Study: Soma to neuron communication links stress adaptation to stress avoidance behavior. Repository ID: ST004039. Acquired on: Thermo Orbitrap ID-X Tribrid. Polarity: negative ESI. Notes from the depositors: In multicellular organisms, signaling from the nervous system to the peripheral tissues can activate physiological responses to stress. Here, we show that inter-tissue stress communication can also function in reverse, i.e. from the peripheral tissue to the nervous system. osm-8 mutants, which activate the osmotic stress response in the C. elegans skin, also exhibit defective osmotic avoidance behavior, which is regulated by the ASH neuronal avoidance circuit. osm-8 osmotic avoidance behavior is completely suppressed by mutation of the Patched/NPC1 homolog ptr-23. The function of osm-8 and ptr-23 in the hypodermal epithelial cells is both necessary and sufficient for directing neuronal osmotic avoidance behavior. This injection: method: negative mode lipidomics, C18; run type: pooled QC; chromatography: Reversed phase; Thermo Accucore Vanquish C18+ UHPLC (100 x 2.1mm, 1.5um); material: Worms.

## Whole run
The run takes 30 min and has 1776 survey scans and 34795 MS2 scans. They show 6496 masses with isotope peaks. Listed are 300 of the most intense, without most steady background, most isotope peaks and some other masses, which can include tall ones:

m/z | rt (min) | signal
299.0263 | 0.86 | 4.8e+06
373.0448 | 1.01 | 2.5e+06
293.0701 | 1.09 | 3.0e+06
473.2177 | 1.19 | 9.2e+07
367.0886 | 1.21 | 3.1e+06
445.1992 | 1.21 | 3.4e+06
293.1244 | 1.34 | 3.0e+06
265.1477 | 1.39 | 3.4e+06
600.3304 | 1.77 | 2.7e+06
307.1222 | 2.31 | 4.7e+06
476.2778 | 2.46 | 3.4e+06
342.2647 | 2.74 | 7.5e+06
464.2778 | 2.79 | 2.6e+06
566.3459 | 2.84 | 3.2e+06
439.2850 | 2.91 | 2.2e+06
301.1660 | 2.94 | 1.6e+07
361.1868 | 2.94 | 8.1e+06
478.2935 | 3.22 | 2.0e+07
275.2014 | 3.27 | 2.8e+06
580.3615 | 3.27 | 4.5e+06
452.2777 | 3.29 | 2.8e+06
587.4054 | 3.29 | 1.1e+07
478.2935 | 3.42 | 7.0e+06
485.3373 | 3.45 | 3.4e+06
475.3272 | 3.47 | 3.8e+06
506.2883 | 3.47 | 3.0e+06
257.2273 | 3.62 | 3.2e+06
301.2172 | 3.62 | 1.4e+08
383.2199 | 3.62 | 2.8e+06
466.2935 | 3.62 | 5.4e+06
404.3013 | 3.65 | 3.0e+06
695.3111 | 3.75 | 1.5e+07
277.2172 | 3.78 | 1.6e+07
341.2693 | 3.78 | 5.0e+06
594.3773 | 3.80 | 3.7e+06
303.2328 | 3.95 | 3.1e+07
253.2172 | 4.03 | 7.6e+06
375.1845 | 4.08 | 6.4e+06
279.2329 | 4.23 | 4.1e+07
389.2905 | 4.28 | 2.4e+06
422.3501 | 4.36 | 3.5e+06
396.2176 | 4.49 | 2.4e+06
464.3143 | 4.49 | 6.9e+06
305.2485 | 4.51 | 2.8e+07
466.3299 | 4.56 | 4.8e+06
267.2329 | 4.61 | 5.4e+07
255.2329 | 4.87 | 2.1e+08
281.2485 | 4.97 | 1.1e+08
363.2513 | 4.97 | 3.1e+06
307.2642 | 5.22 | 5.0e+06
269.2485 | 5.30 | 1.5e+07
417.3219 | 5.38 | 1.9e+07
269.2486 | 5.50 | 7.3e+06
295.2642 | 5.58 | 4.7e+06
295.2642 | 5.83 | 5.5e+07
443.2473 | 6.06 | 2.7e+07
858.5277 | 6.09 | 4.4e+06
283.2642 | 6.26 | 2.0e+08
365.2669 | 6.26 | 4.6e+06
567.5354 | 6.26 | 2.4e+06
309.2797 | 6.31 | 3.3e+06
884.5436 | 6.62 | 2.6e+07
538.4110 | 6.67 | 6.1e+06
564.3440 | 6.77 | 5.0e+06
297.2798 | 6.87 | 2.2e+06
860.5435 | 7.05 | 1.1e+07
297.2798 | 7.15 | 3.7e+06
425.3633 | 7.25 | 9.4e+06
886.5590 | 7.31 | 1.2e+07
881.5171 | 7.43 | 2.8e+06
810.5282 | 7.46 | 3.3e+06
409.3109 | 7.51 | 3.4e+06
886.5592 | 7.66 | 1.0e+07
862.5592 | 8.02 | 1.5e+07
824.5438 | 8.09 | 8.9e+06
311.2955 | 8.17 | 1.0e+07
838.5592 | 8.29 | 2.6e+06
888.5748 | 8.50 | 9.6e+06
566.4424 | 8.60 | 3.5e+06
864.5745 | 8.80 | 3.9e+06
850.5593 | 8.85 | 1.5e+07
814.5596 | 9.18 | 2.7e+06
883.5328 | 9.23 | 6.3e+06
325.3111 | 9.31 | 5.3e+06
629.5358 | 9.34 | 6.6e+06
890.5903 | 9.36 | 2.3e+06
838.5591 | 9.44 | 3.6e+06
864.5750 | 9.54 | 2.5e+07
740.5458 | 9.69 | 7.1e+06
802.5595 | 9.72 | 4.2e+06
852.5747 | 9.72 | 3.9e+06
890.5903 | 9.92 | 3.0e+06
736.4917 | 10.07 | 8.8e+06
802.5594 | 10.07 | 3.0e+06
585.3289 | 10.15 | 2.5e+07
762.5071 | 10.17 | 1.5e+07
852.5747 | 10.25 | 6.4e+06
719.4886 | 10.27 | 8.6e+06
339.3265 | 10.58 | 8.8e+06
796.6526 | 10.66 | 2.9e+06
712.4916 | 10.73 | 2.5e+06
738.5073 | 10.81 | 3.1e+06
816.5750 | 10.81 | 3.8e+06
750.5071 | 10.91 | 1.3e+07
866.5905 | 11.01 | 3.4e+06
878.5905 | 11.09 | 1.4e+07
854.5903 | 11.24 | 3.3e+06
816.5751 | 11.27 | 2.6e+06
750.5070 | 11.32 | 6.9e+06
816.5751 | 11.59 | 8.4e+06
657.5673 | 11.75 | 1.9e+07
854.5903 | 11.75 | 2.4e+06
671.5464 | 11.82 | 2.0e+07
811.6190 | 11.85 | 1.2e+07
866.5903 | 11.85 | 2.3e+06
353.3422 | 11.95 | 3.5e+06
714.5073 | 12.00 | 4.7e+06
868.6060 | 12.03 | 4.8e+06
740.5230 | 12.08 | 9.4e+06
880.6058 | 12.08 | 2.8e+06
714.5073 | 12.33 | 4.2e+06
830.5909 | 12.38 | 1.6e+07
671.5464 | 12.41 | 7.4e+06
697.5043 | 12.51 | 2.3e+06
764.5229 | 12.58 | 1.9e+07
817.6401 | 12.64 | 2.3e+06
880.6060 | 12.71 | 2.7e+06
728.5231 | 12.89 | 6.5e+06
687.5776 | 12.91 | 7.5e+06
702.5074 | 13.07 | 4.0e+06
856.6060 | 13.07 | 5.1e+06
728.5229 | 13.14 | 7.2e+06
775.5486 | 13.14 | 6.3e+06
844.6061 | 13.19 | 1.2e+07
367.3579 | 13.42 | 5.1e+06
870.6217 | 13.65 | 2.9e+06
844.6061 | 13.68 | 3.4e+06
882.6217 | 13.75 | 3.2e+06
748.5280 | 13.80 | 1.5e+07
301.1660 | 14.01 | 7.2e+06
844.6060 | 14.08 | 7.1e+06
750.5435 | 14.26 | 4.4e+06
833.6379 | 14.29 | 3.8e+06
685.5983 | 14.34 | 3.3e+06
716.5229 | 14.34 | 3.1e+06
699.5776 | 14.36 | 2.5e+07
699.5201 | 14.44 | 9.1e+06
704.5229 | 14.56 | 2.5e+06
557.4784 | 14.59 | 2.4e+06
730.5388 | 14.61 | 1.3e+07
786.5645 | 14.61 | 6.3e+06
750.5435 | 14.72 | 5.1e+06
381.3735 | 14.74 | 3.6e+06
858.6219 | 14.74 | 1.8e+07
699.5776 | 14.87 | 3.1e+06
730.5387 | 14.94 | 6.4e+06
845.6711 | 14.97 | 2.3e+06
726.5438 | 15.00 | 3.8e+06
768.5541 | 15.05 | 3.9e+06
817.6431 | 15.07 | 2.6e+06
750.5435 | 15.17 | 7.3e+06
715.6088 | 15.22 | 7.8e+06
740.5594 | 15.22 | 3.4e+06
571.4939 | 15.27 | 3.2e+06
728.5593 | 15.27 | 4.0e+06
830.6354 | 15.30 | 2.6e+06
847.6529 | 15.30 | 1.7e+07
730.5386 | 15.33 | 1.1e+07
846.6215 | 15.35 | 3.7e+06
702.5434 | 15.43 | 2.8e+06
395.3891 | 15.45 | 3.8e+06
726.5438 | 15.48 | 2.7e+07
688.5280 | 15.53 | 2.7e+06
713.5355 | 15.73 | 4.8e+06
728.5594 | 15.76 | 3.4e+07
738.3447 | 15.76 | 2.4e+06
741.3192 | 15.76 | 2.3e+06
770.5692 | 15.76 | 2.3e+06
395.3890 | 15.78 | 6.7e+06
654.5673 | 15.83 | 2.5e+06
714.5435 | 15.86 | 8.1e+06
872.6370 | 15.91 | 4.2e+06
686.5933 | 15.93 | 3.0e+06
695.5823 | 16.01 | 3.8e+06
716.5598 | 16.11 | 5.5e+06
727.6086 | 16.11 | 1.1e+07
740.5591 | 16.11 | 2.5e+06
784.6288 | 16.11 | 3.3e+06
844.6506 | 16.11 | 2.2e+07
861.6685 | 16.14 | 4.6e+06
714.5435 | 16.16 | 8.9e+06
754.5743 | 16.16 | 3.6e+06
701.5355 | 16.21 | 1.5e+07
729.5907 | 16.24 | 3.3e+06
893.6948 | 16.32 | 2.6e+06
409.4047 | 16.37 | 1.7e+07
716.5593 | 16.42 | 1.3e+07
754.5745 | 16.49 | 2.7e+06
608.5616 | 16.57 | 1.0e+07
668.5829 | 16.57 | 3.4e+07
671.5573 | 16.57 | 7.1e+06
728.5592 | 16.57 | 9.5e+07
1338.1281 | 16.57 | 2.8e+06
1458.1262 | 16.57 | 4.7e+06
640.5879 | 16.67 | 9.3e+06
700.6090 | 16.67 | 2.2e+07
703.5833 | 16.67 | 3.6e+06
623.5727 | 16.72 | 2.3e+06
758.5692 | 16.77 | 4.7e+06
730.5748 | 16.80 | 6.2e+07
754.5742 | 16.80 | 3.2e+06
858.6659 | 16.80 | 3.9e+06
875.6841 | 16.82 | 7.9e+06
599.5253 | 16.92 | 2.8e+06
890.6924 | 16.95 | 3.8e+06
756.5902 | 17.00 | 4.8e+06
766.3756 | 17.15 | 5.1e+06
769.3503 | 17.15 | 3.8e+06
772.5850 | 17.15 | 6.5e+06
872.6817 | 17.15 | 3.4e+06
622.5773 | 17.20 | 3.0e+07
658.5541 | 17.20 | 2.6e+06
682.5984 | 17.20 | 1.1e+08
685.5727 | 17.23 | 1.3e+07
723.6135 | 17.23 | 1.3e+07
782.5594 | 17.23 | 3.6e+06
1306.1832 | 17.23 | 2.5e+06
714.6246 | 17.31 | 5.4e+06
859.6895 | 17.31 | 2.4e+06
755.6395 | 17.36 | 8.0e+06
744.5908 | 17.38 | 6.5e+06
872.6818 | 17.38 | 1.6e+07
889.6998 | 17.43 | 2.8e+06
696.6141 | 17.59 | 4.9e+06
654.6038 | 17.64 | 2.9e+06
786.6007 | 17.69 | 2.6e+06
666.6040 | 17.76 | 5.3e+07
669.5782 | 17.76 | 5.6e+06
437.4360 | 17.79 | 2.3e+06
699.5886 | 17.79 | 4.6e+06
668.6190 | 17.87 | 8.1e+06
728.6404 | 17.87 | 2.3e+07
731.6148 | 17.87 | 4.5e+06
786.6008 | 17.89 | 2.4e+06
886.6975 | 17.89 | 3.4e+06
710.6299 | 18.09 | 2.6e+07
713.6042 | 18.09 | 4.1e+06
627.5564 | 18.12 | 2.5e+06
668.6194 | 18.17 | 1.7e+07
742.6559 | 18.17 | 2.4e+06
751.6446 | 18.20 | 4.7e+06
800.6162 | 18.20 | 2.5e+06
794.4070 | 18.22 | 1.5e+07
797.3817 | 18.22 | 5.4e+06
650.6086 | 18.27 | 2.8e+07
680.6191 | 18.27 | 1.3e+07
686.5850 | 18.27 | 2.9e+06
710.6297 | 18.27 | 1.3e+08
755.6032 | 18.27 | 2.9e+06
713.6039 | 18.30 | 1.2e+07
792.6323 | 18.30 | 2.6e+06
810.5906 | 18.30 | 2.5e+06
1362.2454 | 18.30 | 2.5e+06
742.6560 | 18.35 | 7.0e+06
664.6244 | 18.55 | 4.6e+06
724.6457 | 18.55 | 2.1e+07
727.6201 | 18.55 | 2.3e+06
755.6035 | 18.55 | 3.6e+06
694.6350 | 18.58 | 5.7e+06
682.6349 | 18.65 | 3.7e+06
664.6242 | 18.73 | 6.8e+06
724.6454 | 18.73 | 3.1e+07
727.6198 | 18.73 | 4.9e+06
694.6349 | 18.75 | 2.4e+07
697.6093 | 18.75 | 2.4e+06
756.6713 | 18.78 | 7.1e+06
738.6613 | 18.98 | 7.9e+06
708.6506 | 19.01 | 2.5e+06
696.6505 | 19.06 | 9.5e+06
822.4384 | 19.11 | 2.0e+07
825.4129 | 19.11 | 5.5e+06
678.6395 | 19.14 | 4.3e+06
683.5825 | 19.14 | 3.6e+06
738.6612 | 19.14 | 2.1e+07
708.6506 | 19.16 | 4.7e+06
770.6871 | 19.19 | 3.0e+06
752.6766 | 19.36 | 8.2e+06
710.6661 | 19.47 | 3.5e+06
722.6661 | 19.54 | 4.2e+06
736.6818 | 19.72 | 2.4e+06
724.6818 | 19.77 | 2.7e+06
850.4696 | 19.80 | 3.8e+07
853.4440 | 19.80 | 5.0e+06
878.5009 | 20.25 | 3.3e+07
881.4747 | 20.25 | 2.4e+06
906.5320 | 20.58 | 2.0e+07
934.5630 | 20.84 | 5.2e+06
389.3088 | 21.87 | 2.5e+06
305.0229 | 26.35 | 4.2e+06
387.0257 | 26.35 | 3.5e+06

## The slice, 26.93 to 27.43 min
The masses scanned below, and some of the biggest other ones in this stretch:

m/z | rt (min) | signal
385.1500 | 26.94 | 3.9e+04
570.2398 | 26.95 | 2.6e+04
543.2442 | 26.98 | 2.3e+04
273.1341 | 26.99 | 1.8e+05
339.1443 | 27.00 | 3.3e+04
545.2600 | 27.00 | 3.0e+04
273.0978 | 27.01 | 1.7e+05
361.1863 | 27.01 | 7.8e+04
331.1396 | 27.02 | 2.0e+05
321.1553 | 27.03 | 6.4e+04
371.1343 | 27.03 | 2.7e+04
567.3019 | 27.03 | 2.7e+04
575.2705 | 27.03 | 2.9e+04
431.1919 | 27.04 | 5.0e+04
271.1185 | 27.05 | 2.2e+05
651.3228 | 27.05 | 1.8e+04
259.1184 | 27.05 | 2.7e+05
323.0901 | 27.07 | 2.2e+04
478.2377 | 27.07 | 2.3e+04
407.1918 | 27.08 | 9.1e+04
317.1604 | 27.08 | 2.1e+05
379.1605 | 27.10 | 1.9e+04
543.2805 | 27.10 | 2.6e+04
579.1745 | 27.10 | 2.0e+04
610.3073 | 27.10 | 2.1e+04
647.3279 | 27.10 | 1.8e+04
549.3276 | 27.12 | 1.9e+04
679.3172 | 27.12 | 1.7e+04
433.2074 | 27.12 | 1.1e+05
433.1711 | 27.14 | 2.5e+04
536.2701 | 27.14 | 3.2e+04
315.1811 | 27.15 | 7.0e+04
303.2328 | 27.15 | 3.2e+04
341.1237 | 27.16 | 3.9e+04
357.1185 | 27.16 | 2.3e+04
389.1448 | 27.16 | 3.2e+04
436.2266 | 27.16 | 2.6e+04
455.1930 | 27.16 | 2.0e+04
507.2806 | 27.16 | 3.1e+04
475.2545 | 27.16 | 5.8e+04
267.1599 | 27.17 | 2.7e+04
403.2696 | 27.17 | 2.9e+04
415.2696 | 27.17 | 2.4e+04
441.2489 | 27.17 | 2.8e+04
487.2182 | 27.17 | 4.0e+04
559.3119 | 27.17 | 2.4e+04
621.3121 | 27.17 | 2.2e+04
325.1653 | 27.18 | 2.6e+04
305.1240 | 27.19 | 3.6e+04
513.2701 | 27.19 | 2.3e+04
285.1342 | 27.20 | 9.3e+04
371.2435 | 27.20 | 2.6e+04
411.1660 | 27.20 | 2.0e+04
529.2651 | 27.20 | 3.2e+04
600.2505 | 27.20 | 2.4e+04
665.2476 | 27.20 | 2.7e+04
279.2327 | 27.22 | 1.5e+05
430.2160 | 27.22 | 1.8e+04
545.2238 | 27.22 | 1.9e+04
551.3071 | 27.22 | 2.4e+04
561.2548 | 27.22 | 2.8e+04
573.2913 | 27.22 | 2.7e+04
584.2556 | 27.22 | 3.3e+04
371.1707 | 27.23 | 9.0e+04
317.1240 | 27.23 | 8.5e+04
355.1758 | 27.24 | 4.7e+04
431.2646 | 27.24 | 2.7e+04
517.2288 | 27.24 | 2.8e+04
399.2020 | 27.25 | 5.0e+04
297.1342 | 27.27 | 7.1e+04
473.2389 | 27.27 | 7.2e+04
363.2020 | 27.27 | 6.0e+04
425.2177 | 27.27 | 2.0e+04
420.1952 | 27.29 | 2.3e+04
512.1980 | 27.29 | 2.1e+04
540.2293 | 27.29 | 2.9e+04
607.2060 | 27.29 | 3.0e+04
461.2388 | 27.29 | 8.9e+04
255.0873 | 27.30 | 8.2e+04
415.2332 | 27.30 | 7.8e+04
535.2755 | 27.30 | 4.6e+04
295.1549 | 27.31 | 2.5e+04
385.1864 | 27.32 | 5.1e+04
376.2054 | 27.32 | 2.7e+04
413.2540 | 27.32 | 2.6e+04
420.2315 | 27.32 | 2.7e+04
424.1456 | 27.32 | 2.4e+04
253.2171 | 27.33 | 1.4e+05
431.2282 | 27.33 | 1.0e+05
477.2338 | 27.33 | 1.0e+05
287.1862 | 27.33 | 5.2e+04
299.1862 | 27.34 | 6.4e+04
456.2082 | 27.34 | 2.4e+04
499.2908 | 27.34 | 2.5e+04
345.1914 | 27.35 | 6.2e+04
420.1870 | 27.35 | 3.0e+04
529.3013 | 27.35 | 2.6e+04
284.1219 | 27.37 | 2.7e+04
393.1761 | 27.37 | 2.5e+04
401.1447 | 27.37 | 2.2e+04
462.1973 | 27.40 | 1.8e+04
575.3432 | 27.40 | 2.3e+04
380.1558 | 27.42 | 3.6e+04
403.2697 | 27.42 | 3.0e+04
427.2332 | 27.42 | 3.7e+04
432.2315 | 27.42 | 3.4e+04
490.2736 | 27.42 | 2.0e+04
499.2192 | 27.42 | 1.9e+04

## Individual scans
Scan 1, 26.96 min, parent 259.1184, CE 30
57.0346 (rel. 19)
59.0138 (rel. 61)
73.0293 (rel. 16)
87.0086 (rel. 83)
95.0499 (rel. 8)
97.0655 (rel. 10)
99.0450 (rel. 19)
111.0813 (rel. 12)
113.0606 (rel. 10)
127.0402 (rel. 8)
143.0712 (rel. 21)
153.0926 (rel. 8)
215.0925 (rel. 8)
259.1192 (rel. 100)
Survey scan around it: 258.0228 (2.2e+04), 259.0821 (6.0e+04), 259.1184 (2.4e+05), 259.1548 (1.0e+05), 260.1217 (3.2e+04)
Composition C12H19O6-; not identified further. Confidence 1.00.
Assigned peaks:
57.0346: C3H5O-
59.0138: C2H3O2-
73.0293: C3H5O2-
87.0086: C3H3O3-
95.0499: C6H7O-
97.0655: C6H9O-
99.0450: C5H7O2-
111.0813: C7H11O-
113.0606: C6H9O2-
127.0402: C6H7O3-
143.0712: C7H11O3-
153.0926: C9H13O2-
215.0925: C10H15O5-
259.1192: C12H19O6- precursor

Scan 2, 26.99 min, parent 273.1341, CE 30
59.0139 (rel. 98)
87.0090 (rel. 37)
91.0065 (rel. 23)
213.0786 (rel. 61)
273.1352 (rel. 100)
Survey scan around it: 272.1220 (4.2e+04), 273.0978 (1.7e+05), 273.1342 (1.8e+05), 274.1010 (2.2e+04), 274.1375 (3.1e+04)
Composition C13H21O6-; not identified further. Confidence 0.93.
Assigned peaks:
59.0139: C2H3O2-
87.0090: C3H3O3-
273.1352: C13H21O6- precursor

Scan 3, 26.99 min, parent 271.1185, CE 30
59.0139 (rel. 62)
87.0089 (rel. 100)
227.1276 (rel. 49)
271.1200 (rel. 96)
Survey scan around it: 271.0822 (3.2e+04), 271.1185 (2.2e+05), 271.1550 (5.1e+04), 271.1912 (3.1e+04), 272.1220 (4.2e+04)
Composition C13H19O6-; not identified further. Confidence 0.99.
Assigned peaks:
59.0139: C2H3O2-
87.0089: C3H3O3-
271.1200: C13H19O6- precursor

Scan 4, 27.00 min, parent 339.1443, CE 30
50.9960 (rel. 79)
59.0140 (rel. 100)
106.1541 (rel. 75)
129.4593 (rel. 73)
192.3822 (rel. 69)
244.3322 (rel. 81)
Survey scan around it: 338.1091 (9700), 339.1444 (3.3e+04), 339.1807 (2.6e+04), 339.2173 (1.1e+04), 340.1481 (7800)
Best ion formula, uncertain: C17H23O7-. Another ion of the same compound would help confirm this. Some main peaks are unassigned, so the spectrum may be mixed. The spectrum may be mixed.

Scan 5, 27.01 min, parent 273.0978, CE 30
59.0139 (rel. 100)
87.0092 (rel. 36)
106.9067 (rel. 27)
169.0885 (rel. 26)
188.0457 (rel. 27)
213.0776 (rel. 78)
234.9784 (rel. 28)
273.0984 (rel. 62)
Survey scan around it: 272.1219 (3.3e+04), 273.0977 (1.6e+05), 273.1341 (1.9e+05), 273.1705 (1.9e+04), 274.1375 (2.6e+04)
Composition C12H17O7-; not identified further. Confidence 0.99.
Assigned peaks:
59.0139: C2H3O2-
87.0092: C3H3O3-
213.0776: C10H13O5-
273.0984: C12H17O7- precursor

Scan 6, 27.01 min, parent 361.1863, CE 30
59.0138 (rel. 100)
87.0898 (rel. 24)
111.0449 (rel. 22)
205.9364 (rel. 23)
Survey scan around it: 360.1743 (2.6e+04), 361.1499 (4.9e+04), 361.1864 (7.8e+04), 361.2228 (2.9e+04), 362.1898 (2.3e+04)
Composition C17H29O8-; not identified further. Confidence 0.97.
Assigned peaks:
59.0138: C2H3O2-
111.0449: C6H7O2-

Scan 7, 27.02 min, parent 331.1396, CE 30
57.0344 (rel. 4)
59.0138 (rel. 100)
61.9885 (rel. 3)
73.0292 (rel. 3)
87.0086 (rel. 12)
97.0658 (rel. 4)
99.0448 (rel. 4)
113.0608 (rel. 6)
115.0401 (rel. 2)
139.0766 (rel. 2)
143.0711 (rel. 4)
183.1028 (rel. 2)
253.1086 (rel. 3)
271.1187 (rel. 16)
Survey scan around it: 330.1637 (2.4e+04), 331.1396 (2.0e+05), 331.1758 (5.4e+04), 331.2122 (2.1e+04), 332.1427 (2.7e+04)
Composition C15H23O8-; not identified further. Confidence 1.00.
Assigned peaks:
59.0138: C2H3O2-
87.0086: C3H3O3-
99.0448: C5H7O2-
113.0608: C6H9O2-
271.1187: C13H19O6-

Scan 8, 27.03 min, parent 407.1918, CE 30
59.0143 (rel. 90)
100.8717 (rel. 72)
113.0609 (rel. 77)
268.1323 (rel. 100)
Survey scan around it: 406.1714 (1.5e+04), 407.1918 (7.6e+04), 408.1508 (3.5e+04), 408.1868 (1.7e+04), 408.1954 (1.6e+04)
Composition C18H31O10-; not identified further. Confidence 0.91.
Assigned peaks:
59.0143: C2H3O2-
113.0609: C6H9O2-
268.1323: C14H20O5-•

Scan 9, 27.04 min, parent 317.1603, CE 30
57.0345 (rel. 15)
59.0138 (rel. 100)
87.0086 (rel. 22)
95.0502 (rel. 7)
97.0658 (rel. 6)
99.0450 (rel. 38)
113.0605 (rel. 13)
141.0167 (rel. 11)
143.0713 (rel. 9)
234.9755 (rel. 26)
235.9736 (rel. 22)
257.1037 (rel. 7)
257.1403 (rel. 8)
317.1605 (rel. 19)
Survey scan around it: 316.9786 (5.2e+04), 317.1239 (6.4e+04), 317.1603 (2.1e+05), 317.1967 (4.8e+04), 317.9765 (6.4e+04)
Best ion formula, uncertain: C15H25O7-. Confidence 0.84.
Assigned peaks:
57.0345: C3H5O-
59.0138: C2H3O2-
87.0086: C3H3O3-
95.0502: C6H7O-
97.0658: C6H9O-
99.0450: C5H7O2-
113.0605: C6H9O2-
143.0713: C7H11O3-
257.1037: C12H17O6-
257.1403: C13H21O5-
317.1605: C15H25O7- precursor

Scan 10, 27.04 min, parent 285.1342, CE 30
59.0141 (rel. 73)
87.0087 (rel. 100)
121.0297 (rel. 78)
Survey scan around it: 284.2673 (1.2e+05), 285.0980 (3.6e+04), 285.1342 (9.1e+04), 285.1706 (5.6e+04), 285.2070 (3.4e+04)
Composition C14H21O6-; not identified further. Confidence 0.98.
Assigned peaks:
59.0141: C2H3O2-
87.0087: C3H3O3-
121.0297: C7H5O2-

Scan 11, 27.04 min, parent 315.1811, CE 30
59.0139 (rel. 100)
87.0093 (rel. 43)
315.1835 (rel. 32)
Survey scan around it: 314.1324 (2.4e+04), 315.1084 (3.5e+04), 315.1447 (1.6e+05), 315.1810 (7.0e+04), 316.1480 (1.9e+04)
Composition C16H27O6-; not identified further. Confidence 0.99.
Assigned peaks:
59.0139: C2H3O2-
87.0093: C3H3O3-
315.1835: C16H27O6- precursor

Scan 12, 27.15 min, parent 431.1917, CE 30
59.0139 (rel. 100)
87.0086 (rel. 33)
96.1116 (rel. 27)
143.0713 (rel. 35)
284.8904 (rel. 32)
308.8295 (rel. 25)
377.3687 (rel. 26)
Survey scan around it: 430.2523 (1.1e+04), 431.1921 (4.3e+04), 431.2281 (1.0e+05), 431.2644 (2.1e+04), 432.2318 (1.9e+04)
Best ion formula, uncertain: C20H31O10-. Confidence 0.69. The spectrum may be mixed.
Assigned peaks:
59.0139: C2H3O2-
87.0086: C3H3O3-
143.0713: C7H11O3-

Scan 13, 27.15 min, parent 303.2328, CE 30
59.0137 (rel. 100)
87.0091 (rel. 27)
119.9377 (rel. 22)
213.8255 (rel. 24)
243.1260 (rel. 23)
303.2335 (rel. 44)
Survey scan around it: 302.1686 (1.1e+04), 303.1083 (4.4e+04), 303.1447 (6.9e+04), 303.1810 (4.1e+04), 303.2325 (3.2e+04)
Best ion formula, uncertain: C20H31O2-. This scan alone may not settle the call. Confidence 0.88. The spectrum may be mixed.
Assigned peaks:
59.0137: C2H3O2-
303.2335: C20H31O2- precursor

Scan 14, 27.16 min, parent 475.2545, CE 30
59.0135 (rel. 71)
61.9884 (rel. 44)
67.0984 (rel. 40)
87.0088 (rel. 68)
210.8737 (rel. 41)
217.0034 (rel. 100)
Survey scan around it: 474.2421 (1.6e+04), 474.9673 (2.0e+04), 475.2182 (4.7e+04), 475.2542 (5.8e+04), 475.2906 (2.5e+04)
Composition C23H39O10-; not identified further. Another ion of the same compound would help confirm this. Some main peaks are unassigned, so the spectrum may be mixed. The spectrum may be mixed.

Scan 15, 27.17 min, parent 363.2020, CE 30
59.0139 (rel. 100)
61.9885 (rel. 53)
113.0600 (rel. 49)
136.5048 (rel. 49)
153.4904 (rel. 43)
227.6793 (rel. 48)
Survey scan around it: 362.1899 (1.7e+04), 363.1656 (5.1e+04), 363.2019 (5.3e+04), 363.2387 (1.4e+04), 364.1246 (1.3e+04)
Composition C17H31O8-; not identified further. This scan alone may not settle the call. Some main peaks are unassigned, so the spectrum may be mixed. The spectrum may be mixed.

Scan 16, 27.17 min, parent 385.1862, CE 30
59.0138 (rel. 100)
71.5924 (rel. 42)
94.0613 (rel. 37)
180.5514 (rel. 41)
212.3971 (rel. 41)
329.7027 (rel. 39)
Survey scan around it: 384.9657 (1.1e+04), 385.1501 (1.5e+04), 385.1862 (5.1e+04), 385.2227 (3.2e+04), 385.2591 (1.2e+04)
Best ion formula, uncertain: C19H29O8-. Some main peaks are unassigned, so the spectrum may be mixed. The spectrum may be mixed.

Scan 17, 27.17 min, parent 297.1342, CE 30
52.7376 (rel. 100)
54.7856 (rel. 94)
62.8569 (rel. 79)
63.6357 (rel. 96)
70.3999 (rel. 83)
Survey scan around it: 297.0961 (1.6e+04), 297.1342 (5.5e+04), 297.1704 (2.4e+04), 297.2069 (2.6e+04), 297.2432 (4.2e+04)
Best ion formula, uncertain: C15H21O6-. This scan alone may not settle the call. Some main peaks are unassigned, so the spectrum may be mixed. The spectrum may be mixed.

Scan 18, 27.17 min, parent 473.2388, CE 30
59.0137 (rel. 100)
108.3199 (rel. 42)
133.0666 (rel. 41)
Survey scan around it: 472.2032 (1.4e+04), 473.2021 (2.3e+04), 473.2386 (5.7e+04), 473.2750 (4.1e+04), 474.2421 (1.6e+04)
Best ion formula, uncertain: C23H37O10-. This scan alone may not settle the call. Confidence 0.75. The spectrum may be mixed.
Assigned peaks:
59.0137: C2H3O2-
133.0666: C9H9O-

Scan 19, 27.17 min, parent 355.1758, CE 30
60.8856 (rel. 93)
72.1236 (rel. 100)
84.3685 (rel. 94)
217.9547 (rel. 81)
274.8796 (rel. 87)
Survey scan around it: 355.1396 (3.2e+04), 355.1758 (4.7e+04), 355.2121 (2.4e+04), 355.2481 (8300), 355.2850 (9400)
Best ion formula, uncertain: C18H27O7-. This scan alone may not settle the call. Some main peaks are unassigned, so the spectrum may be mixed. The spectrum may be mixed.

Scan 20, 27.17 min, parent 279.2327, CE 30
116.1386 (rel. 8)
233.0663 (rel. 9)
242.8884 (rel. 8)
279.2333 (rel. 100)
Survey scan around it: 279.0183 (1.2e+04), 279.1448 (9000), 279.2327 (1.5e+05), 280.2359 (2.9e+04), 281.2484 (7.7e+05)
Composition C18H31O2-; not identified further. This scan alone may not settle the call.

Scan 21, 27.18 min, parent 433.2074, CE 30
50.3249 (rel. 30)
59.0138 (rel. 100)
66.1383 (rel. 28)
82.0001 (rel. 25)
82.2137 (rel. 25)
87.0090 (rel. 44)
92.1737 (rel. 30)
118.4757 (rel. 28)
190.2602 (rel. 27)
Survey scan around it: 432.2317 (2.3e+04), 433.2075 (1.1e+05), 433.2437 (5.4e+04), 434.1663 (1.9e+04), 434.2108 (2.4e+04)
Best ion formula, uncertain: C20H33O10-. Some main peaks are unassigned, so the spectrum may be mixed.

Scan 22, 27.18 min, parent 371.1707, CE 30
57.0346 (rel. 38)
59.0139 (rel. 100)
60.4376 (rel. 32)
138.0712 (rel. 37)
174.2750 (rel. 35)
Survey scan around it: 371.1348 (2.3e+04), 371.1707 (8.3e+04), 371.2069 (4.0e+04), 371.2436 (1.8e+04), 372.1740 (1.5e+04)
Best ion formula, uncertain: C18H27O8-. Confidence 0.87.
Assigned peaks:
57.0346: C3H5O-
59.0139: C2H3O2-

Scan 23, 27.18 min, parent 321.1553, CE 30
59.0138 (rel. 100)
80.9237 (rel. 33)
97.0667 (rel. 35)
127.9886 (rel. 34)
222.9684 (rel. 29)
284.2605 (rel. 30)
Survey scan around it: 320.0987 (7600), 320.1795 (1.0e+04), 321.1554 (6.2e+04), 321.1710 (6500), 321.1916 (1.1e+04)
Best ion formula, uncertain: C14H25O8-. Confidence 0.65.
Assigned peaks:
59.0138: C2H3O2-
97.0667: C6H9O-

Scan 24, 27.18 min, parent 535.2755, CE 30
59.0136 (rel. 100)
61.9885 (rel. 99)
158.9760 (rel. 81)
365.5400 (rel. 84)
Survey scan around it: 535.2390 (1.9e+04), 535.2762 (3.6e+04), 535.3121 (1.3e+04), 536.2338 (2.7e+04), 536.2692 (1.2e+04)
Best ion formula, uncertain: C25H43O12-. Another ion of the same compound would help confirm this. Some main peaks are unassigned, so the spectrum may be mixed. The spectrum may be mixed.

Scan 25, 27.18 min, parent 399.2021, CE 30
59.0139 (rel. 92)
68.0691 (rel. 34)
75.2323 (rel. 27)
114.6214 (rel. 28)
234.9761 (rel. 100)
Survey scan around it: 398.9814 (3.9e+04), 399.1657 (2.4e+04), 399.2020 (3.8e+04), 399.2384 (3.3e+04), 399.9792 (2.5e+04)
Best ion formula, uncertain: C20H31O8-. This scan alone may not settle the call. Some main peaks are unassigned, so the spectrum may be mixed. The spectrum may be mixed.

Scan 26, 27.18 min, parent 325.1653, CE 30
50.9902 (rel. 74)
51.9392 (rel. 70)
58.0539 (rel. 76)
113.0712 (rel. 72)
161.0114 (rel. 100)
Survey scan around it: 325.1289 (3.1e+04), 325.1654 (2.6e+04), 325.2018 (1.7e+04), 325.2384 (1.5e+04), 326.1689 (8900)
Best ion formula, uncertain: C17H25O6-. Another ion of the same compound would help confirm this. Some main peaks are unassigned, so the spectrum may be mixed. The spectrum may be mixed.

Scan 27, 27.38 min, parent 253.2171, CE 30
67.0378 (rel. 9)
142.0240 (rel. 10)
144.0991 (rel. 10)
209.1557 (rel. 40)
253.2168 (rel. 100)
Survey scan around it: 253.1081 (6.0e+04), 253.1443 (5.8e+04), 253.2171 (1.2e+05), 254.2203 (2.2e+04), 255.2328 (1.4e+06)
Likely formula C16H30O2 ([M-H]-, ion C16H29O2-). Confidence 0.76. The spectrum may be mixed.
Assigned peaks:
209.1557: C13H21O2-
253.2168: C16H29O2- precursor

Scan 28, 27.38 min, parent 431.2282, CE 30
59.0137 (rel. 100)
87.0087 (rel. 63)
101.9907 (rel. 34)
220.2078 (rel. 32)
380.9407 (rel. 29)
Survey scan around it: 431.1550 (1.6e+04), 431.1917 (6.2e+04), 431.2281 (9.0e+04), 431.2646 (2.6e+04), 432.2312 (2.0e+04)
Best ion formula, uncertain: C21H35O9-. Confidence 0.71. The spectrum may be mixed.
Assigned peaks:
59.0137: C2H3O2-
87.0087: C3H3O3-

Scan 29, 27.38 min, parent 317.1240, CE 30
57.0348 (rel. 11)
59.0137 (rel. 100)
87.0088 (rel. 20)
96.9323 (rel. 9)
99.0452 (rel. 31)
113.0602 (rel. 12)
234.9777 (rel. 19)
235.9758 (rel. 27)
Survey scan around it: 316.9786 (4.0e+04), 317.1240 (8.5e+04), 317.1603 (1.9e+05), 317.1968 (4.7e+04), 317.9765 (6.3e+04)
Best ion formula, uncertain: C14H21O8-. Another ion of the same compound would help confirm this. Confidence 0.73. The spectrum may be mixed.
Assigned peaks:
57.0348: C3H5O-
59.0137: C2H3O2-
87.0088: C3H3O3-
99.0452: C5H7O2-
113.0602: C6H9O2-

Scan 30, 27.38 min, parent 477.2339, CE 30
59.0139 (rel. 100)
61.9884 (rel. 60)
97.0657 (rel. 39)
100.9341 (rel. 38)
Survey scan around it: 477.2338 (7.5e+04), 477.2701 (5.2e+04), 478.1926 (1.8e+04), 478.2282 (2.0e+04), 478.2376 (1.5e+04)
Best ion formula, uncertain: C22H37O11-. This scan alone may not settle the call. Confidence 0.76. The spectrum may be mixed.
Assigned peaks:
59.0139: C2H3O2-
97.0657: C6H9O-

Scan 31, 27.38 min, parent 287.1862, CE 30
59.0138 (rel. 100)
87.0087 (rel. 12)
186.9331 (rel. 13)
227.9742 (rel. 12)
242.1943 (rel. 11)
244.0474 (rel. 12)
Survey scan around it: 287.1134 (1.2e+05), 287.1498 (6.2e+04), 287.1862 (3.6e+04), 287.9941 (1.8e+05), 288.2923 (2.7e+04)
No confident formula. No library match. The spectrum may be mixed.

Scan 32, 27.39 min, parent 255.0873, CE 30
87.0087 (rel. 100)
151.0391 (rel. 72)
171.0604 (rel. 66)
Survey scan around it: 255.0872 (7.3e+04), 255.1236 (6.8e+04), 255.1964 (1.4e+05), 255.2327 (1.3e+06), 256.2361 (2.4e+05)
Best ion formula, uncertain: C12H15O6-. Confidence 0.64. The spectrum may be mixed.
Assigned peaks:
87.0087: C3H3O3-
151.0391: C8H7O3-
Chance of each structure for C12H16O6 [M-H]-:
1,2-bis(prop-2-ynyl)cyclohexane-1,2,3,4,5,6-hexol, C#CCC1(O)C(O)C(O)C(O)C(O)C1(O)CC#C, p=0.12
none of these, p=0.88

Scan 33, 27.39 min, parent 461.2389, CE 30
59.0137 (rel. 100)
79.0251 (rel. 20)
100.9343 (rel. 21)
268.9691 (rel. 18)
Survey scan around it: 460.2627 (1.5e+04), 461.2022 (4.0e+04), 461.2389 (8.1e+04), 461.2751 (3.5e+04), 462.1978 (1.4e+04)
Best ion formula, uncertain: C22H37O10-. This scan alone may not settle the call. Confidence 0.88. The spectrum may be mixed.
Assigned peaks:
59.0137: C2H3O2-

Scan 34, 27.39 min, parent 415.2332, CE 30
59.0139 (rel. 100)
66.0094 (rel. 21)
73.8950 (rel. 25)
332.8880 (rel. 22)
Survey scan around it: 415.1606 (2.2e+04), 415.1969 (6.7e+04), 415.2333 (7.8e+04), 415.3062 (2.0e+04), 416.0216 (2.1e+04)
Best ion formula, uncertain: C21H35O8-. Confidence 0.85. The spectrum may be mixed.
Assigned peaks:
59.0139: C2H3O2-

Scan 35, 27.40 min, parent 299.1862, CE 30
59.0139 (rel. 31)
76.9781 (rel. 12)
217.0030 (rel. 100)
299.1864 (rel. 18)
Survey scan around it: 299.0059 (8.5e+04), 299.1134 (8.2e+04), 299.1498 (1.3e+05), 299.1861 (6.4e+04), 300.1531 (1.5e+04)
Best ion formula, uncertain: C16H27O5-. Another ion of the same compound would help confirm this. Some main peaks are unassigned, so the spectrum may be mixed. The spectrum may be mixed.

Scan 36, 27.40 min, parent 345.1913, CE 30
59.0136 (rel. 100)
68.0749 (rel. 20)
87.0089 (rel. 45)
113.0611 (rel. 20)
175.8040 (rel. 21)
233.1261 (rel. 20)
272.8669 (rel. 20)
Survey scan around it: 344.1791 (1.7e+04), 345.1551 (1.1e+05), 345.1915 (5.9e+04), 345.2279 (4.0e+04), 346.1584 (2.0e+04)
Composition C17H29O7-; not identified further. This scan alone may not settle the call. Confidence 0.96. The spectrum may be mixed.
Assigned peaks:
59.0136: C2H3O2-
87.0089: C3H3O3-
113.0611: C6H9O2-

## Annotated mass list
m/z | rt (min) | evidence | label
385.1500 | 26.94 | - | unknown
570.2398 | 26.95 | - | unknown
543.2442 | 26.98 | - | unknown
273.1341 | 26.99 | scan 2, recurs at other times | C13H21O6- (perhaps background, or a peak's tail)
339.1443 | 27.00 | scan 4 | tentatively C17H23O7- (the spectrum may be mixed)
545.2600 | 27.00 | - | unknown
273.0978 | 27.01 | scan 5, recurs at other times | C12H17O7- (perhaps background, or a peak's tail)
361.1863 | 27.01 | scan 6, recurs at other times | C17H29O8- (perhaps background, or a peak's tail)
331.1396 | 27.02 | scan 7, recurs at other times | C15H23O8- (perhaps background, or a peak's tail)
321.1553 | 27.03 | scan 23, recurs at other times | tentatively C14H25O8- (perhaps background, or a peak's tail)
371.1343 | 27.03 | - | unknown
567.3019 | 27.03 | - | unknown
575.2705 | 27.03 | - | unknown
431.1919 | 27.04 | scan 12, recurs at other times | tentatively C20H31O10- (the spectrum may be mixed) (perhaps background, or a peak's tail)
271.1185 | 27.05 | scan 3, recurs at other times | C13H19O6- (perhaps background, or a peak's tail)
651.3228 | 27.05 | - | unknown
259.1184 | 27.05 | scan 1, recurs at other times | C12H19O6- (perhaps background, or a peak's tail)
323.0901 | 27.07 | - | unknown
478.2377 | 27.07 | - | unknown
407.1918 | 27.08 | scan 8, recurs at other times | C18H31O10- (perhaps background, or a peak's tail)
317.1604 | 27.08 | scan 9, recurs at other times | tentatively C15H25O7- (perhaps background, or a peak's tail)
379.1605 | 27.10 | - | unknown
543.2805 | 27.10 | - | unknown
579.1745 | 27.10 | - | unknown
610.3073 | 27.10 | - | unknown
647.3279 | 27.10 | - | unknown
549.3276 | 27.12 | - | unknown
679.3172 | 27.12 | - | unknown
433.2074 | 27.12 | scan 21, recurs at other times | tentatively C20H33O10- (the spectrum may be mixed) (perhaps background, or a peak's tail)
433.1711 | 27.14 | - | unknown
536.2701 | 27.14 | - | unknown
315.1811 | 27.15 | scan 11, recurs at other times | C16H27O6- (perhaps background, or a peak's tail)
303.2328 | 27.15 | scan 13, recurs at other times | tentatively C20H31O2- (the spectrum may be mixed) (perhaps background, or a peak's tail)
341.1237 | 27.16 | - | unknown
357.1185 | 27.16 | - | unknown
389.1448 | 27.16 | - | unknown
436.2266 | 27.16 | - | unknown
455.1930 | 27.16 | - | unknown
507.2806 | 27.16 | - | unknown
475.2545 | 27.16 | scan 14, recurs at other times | probably C23H39O10- (the spectrum may be mixed) (perhaps background, or a peak's tail)
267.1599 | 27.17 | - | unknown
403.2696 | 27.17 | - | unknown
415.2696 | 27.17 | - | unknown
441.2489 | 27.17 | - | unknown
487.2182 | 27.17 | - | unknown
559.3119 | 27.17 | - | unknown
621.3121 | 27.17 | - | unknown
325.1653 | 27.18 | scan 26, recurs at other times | tentatively C17H25O6- (the spectrum may be mixed) (perhaps background, or a peak's tail)
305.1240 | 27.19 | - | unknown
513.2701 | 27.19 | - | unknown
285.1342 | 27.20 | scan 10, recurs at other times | C14H21O6- (perhaps background, or a peak's tail)
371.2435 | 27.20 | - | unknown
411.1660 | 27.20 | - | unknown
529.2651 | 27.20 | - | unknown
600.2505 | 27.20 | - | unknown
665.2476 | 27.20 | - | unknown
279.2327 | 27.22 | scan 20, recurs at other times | probably C18H31O2- (perhaps background, or a peak's tail)
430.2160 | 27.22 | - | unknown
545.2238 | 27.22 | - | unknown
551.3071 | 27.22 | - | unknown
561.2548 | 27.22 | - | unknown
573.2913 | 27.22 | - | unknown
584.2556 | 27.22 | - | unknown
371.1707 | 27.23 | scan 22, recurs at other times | tentatively C18H27O8- (perhaps background, or a peak's tail)
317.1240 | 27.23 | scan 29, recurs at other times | tentatively C14H21O8- (the spectrum may be mixed) (perhaps background, or a peak's tail)
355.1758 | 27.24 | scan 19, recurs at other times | tentatively C18H27O7- (the spectrum may be mixed) (perhaps background, or a peak's tail)
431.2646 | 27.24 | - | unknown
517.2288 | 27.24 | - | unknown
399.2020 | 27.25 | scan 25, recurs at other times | tentatively C20H31O8- (the spectrum may be mixed) (perhaps background, or a peak's tail)
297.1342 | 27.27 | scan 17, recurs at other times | tentatively C15H21O6- (the spectrum may be mixed) (perhaps background, or a peak's tail)
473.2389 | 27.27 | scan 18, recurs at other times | tentatively C23H37O10- (the spectrum may be mixed) (perhaps background, or a peak's tail)
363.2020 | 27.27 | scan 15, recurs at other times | probably C17H31O8- (the spectrum may be mixed) (perhaps background, or a peak's tail)
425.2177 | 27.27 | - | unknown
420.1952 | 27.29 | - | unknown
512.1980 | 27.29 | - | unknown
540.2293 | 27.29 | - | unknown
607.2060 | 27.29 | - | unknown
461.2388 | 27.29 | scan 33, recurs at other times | tentatively C22H37O10- (the spectrum may be mixed) (perhaps background, or a peak's tail)
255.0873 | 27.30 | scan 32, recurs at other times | tentatively C12H15O6- (the spectrum may be mixed) (perhaps background, or a peak's tail)
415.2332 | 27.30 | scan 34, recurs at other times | tentatively C21H35O8- (the spectrum may be mixed) (perhaps background, or a peak's tail)
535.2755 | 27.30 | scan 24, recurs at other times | tentatively C25H43O12- (the spectrum may be mixed) (perhaps background, or a peak's tail)
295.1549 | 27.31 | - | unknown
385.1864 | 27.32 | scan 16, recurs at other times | tentatively C19H29O8- (the spectrum may be mixed) (perhaps background, or a peak's tail)
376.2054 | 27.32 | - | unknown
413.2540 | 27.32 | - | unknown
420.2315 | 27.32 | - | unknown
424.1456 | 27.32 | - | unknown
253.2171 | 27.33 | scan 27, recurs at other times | probably C16H30O2 [M-H]- (the spectrum may be mixed) (perhaps background, or a peak's tail)
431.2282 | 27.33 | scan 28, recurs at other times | tentatively C21H35O9- (the spectrum may be mixed) (perhaps background, or a peak's tail)
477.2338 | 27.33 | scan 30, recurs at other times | tentatively C22H37O11- (the spectrum may be mixed) (perhaps background, or a peak's tail)
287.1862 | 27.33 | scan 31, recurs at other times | unknown (perhaps background, or a peak's tail)
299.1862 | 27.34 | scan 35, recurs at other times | tentatively C16H27O5- (the spectrum may be mixed) (perhaps background, or a peak's tail)
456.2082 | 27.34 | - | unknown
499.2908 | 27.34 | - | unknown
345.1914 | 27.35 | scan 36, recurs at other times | probably C17H29O7- (the spectrum may be mixed) (perhaps background, or a peak's tail)
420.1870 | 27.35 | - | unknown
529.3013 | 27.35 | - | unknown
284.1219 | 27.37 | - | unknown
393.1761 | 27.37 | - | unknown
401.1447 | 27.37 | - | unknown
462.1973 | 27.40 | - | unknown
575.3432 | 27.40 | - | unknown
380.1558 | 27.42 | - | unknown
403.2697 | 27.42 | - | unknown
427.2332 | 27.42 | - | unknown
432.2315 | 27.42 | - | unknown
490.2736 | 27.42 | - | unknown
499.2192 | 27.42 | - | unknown